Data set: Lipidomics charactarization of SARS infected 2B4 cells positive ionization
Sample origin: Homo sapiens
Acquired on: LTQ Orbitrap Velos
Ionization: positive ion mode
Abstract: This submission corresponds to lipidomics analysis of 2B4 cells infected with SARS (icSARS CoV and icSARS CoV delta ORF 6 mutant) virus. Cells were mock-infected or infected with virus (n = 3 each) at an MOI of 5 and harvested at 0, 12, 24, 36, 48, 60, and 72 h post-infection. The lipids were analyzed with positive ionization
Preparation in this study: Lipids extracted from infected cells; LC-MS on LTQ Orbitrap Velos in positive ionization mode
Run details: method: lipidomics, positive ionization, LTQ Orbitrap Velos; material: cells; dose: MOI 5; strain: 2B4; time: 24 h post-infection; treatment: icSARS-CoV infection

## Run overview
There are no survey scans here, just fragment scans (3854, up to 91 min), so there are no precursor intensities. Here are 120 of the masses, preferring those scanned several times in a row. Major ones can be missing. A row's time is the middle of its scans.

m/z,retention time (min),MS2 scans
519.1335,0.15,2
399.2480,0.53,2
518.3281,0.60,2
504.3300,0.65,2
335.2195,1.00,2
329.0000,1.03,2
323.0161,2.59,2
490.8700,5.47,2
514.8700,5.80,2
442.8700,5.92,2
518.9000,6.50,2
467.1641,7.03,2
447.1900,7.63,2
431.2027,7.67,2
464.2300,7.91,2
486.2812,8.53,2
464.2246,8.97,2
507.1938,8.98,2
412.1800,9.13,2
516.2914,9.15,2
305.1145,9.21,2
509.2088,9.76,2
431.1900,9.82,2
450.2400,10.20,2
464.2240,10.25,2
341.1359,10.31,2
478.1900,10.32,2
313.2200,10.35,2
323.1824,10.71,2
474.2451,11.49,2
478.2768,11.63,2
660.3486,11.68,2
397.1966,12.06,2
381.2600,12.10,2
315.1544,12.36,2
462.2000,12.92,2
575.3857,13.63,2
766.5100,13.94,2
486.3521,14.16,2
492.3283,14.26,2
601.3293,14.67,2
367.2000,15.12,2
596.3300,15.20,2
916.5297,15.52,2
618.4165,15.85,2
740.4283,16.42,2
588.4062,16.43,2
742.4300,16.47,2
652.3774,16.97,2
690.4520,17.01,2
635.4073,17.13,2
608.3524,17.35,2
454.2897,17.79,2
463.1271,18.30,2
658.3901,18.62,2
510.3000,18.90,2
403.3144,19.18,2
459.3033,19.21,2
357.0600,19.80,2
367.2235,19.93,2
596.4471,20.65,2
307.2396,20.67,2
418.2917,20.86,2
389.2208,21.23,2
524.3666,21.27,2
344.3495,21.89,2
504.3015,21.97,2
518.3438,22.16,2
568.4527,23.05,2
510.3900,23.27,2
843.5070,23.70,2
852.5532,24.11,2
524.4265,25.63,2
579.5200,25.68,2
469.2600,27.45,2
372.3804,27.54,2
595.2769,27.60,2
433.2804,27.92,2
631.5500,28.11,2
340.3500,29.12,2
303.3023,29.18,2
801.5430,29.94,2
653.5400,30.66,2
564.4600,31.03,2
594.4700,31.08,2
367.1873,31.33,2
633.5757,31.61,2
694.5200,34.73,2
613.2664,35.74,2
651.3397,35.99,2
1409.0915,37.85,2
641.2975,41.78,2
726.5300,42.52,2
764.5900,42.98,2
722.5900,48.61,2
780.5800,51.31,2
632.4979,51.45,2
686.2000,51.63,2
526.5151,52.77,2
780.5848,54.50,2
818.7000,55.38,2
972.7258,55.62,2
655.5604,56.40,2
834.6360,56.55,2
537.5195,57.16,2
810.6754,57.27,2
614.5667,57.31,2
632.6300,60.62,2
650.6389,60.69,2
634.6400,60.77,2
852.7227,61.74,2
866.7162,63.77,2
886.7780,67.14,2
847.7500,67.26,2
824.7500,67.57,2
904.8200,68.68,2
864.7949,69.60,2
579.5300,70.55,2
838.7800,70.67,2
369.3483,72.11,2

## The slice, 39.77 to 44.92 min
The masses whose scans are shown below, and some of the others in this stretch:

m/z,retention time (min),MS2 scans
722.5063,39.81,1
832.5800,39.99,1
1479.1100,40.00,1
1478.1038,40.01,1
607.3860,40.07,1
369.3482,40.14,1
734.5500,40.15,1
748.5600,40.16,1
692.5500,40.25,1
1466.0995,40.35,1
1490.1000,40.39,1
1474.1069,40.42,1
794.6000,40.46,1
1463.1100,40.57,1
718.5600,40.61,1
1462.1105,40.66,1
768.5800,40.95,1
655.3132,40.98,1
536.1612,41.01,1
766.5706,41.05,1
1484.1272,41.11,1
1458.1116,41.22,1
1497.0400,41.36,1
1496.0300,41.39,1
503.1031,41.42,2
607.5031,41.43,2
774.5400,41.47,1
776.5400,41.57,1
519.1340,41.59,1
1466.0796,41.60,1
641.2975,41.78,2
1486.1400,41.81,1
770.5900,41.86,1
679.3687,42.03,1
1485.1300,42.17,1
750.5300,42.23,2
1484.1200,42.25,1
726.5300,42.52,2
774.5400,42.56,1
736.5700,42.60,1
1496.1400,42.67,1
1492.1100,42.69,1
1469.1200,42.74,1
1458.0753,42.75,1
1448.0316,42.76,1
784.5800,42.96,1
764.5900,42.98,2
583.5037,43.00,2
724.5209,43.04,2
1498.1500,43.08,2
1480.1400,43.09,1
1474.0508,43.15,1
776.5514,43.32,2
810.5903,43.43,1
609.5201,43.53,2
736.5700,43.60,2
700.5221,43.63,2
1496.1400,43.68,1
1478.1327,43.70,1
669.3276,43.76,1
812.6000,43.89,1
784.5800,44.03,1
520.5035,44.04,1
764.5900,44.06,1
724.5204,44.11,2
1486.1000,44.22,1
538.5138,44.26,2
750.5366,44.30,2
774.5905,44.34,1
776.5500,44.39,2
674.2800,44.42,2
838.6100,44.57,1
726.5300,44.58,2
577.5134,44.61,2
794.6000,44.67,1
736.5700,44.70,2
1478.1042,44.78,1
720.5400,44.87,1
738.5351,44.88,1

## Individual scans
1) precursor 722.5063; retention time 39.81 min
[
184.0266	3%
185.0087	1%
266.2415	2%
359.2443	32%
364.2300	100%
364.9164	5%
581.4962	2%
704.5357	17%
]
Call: Ion formula probably C41H73NO7P+. This scan alone may not settle the call.

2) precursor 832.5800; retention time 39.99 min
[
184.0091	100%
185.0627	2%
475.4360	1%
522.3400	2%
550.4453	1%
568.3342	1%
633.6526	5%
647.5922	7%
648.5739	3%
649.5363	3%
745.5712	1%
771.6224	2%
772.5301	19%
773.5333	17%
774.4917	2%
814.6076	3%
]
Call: Ion formula probably C46H84NNaO8P+. This ion alone may not settle the call.

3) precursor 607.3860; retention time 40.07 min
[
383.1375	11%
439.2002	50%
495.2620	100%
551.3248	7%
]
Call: C38H56O4P+; most likely C38H55O4P as [M+H]+. No structure assigned. Class: Organic phosphoric acids and derivatives.
Possible structures for C38H55O4P [M+H]+ (probability):
  CC(C)(C)c1ccc(OP(=O)(Oc2ccc(C(C)(C)C)cc2C(C)(C)C)Oc2ccc(C(C)(C)C)cc2C(C)(C)C)cc1 (in silico): 16%
  (2-tert-butylphenyl) bis(2,4-ditert-butylphenyl) phosphate, CC(C)(C)c1ccc(OP(=O)(Oc2ccccc2C(C)(C)C)Oc2ccc(C(C)(C)C)cc2C(C)(C)C)c(C(C)(C)C)c1: 4%
  none of these: 80%
Fragment ions:
  551.3248 C34H48O4P+
  495.2620 C30H40O4P+
  439.2002 C26H32O4P+
  383.1375 C22H24O4P+

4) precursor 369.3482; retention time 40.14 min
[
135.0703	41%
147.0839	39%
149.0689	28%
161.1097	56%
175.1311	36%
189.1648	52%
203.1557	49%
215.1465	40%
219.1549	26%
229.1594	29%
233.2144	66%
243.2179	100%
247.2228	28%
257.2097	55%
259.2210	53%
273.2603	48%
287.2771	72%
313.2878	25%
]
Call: Ion formula probably C27H45+. This scan alone may not settle the call. Much of the strong signal is not assigned to this ion.

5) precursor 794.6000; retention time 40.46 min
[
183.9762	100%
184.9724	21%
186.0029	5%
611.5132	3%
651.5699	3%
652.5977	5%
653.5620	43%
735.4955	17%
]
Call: C46H85NO7P+; most likely C46H84NO7P as [M+H]+. No structure assigned. This scan alone may not settle the call.
Fragment ions:
  652.5977 C44H78NO2+

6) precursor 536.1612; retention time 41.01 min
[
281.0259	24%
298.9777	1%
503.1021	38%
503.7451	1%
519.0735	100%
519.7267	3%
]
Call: Likely siloxane background ion. This scan alone may not settle the call.

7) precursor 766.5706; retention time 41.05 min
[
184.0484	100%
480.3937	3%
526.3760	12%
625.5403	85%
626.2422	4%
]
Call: Ion formula probably C44H81NO7P+. This scan alone may not settle the call.
Fragment ions:
  526.3760 C30H55O5P+•

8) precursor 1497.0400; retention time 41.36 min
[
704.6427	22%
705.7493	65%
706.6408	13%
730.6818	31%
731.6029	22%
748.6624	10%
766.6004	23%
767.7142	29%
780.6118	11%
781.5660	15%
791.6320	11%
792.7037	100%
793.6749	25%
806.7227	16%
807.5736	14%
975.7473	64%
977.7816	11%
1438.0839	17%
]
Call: Ion formula probably C83H152NO17P2+. Much of the strong signal is not assigned to this ion.

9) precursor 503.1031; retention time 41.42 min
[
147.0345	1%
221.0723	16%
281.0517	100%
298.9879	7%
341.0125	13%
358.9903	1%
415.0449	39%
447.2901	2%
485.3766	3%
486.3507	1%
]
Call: Likely siloxane background ion. This scan alone may not settle the call.

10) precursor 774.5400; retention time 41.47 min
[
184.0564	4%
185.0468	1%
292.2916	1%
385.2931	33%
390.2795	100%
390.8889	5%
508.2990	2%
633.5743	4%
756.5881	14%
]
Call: Ion formula probably C45H77NO7P+. This scan alone may not settle the call.

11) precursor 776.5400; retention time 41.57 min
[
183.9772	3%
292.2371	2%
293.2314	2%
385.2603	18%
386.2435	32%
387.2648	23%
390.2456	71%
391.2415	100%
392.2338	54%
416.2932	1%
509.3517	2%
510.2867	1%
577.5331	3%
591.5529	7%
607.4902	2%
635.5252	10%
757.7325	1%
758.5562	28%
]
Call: Ion formula probably C45H77NO7P+. What was isolated is the M+2 isotope of that ion.

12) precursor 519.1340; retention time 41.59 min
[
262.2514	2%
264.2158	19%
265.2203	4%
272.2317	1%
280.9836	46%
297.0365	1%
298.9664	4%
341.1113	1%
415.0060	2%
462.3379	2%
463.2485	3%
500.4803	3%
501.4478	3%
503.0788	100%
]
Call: Likely siloxane background ion. This scan alone may not settle the call.

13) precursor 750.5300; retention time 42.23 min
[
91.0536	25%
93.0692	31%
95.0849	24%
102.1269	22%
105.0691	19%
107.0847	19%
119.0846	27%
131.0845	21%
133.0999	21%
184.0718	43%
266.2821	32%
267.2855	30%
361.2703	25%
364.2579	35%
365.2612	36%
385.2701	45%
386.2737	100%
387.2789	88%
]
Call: Small ions: 133.0999 C10H13+, 131.0845 C10H11+, 119.0846 C9H11+, 107.0847 C8H11+, 105.0691 C8H9+, 102.1269 C6H16N+, 95.0849 C7H11+, 93.0692 C7H9+, 91.0536 C7H7+. Commonly read as 91.0536 (benzyl or tropylium), though other structures fit. No formula scored well. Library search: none.

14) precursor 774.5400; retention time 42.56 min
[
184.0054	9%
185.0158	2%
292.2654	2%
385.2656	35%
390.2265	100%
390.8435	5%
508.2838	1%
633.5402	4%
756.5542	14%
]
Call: Ion formula probably C45H77NO7P+. This scan alone may not settle the call.

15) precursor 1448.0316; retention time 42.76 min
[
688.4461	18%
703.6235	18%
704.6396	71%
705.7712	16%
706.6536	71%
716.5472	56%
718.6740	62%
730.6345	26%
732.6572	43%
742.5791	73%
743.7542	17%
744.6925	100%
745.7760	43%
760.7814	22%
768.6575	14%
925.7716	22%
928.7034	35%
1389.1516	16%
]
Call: Ion formula probably C82H149N2O14P2+. This ion alone may not settle the call. Much of the strong signal is not assigned to this ion.

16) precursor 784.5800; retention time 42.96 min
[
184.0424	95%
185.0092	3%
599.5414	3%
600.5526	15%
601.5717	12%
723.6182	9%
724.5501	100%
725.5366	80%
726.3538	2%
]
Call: Ion formula probably C44H83NO8P+. This scan alone may not settle the call.

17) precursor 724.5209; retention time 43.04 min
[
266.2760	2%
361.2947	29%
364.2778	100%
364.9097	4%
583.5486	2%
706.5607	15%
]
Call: Ion formula probably C41H75NO7P+. This scan alone may not settle the call.

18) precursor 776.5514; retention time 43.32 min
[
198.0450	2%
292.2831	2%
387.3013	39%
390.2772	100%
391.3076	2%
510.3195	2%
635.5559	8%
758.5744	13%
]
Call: The ion is C45H79NO7P+. Class: Glycerophospholipids. This scan alone may not settle the call.
Fragment ions:
  390.2772 C27H36NO+
  387.3013 C29H39+

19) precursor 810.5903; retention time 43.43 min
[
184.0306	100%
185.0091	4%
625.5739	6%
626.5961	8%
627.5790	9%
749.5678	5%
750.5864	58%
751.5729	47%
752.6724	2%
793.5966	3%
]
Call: Probably PC 38:4, C46H84NO8P, as [M+H]+.
Fragment ions:
  750.5864 C45H83O6P+•
  627.5790 C39H80O3P+
  625.5739 C39H77O5+

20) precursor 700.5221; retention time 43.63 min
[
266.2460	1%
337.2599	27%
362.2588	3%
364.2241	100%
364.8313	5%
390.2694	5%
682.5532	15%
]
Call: Ion formula probably C39H75NO7P+. This scan alone may not settle the call.
Fragment ions:
  364.2241 C24H30NO2+
  337.2599 C20H35NO3+•

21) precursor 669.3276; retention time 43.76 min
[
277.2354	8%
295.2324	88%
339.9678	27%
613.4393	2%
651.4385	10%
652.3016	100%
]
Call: Precursor loses NH3 to 652.3016. Tentative formulas, best first: C34H50N2NaO10+, score 0.16. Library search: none.

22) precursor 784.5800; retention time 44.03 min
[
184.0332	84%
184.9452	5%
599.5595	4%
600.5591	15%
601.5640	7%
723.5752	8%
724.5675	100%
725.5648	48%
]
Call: Ion formula probably C44H83NO8P+. This scan alone may not settle the call.

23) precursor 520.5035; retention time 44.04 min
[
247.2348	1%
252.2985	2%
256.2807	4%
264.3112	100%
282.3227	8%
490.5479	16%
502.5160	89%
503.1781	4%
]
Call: Ion formula probably C34H66NO2+. This scan alone may not settle the call. Much of the strong signal is not assigned to this ion.

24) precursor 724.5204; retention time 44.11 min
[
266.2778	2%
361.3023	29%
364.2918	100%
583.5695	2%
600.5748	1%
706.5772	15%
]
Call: The ion is C41H75NO7P+. This scan alone may not settle the call.

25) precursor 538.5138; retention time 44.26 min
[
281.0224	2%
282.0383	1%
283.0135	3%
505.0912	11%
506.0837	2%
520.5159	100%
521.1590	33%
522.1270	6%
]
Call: Ion formula probably C34H68NO3+. This scan alone may not settle the call. Much of the strong signal is not assigned to this ion.

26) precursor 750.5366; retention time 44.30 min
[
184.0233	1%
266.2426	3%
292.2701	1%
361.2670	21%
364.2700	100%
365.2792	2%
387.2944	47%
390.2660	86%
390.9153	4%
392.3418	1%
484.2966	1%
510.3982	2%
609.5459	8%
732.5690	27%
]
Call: The ion is C43H77NO7P+. This scan alone may not settle the call.

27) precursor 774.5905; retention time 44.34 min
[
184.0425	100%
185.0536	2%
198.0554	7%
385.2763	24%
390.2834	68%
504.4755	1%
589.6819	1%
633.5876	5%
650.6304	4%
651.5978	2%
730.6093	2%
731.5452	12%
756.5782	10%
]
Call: Ion formula probably C43H85NO8P+. This scan alone may not settle the call.

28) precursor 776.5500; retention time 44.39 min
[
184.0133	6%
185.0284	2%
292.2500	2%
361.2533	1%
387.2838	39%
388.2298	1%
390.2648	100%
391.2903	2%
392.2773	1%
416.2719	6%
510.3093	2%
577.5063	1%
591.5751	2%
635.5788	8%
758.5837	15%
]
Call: Ion formula probably C45H79NO7P+. Class: Glycerophospholipids. This scan alone may not settle the call.

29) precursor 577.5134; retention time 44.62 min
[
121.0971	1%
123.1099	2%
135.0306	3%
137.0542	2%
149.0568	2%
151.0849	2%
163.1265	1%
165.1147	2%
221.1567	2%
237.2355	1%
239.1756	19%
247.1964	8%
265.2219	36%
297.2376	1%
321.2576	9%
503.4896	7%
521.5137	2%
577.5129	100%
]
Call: The ion is C37H69O4+. This scan alone may not settle the call.

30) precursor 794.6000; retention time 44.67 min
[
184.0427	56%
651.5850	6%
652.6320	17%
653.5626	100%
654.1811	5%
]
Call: Tentatively the lipid PC O-38:5 (C46H84NO7P, [M+H]+). This scan alone may not settle the call.

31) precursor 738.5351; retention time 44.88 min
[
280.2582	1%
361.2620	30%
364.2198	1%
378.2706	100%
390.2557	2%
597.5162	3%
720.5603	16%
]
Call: Ion formula probably C42H77NO7P+. This scan alone may not settle the call.

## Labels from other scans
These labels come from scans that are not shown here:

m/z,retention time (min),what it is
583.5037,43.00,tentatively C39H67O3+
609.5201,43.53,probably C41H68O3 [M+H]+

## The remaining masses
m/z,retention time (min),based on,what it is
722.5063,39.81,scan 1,tentatively C41H73NO7P+
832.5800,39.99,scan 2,tentatively C46H84NNaO8P+
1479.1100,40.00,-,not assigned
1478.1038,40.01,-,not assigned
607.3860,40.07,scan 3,probably C38H55O4P [M+H]+
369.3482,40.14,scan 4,tentatively C27H45+ (the spectrum may be mixed)
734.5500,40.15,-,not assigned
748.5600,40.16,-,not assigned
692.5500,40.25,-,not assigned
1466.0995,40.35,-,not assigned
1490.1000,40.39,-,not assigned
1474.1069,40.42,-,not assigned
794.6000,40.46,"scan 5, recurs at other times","probably C46H84NO7P [M+H]+ (perhaps background, or a peak's tail)"
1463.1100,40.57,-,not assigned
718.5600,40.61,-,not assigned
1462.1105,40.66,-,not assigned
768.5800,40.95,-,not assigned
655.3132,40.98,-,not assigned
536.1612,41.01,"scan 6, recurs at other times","probably a siloxane background ion (perhaps background, or a peak's tail)"
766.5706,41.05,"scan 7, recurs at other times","tentatively C44H81NO7P+ (perhaps background, or a peak's tail)"
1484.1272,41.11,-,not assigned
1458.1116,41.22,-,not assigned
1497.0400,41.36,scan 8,tentatively C83H152NO17P2+ (the spectrum may be mixed)
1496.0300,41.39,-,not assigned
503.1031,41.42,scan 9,probably a siloxane background ion
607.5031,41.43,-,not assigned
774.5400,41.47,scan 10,tentatively C45H77NO7P+
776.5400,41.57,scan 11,perhaps an isotope peak of C45H77NO7P+
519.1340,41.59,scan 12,probably a siloxane background ion
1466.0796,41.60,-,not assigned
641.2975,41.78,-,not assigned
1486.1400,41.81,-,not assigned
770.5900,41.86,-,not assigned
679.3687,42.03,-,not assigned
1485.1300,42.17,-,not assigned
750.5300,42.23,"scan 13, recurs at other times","not assigned (perhaps background, or a peak's tail)"
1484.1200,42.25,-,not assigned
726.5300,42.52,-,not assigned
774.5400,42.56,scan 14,tentatively C45H77NO7P+
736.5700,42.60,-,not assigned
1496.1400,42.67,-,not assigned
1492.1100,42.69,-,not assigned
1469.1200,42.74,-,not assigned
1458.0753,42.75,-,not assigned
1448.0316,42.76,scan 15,tentatively C82H149N2O14P2+ (the spectrum may be mixed)
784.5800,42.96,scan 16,tentatively C44H83NO8P+
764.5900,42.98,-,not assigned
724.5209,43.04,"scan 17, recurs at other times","tentatively C41H75NO7P+ (perhaps background, or a peak's tail)"
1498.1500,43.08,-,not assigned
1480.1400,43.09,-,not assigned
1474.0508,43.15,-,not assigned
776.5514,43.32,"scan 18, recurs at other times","probably C45H79NO7P+ (perhaps background, or a peak's tail)"
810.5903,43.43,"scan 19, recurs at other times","likely PC 38:4, C46H84NO8P [M+H]+ (perhaps background, or a peak's tail)"
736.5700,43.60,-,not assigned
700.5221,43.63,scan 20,tentatively C39H75NO7P+
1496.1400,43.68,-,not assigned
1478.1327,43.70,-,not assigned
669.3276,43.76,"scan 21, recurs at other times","not assigned (perhaps background, or a peak's tail)"
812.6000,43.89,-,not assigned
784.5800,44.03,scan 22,tentatively C44H83NO8P+
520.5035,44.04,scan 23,tentatively C34H66NO2+ (the spectrum may be mixed)
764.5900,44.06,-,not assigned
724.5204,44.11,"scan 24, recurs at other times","probably C41H75NO7P+ (perhaps background, or a peak's tail)"
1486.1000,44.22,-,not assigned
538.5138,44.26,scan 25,tentatively C34H68NO3+ (the spectrum may be mixed)
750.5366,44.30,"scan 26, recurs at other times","probably C43H77NO7P+ (perhaps background, or a peak's tail)"
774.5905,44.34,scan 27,tentatively C43H85NO8P+
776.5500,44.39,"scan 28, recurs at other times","tentatively C45H79NO7P+ (perhaps background, or a peak's tail)"
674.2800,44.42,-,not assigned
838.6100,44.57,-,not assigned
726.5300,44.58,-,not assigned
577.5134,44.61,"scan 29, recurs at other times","probably C37H69O4+ (perhaps background, or a peak's tail)"
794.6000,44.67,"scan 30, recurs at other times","tentatively PC O-38:5, C46H84NO7P [M+H]+ (perhaps background, or a peak's tail)"
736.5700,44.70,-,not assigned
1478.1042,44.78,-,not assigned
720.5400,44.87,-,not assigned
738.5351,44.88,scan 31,tentatively C42H77NO7P+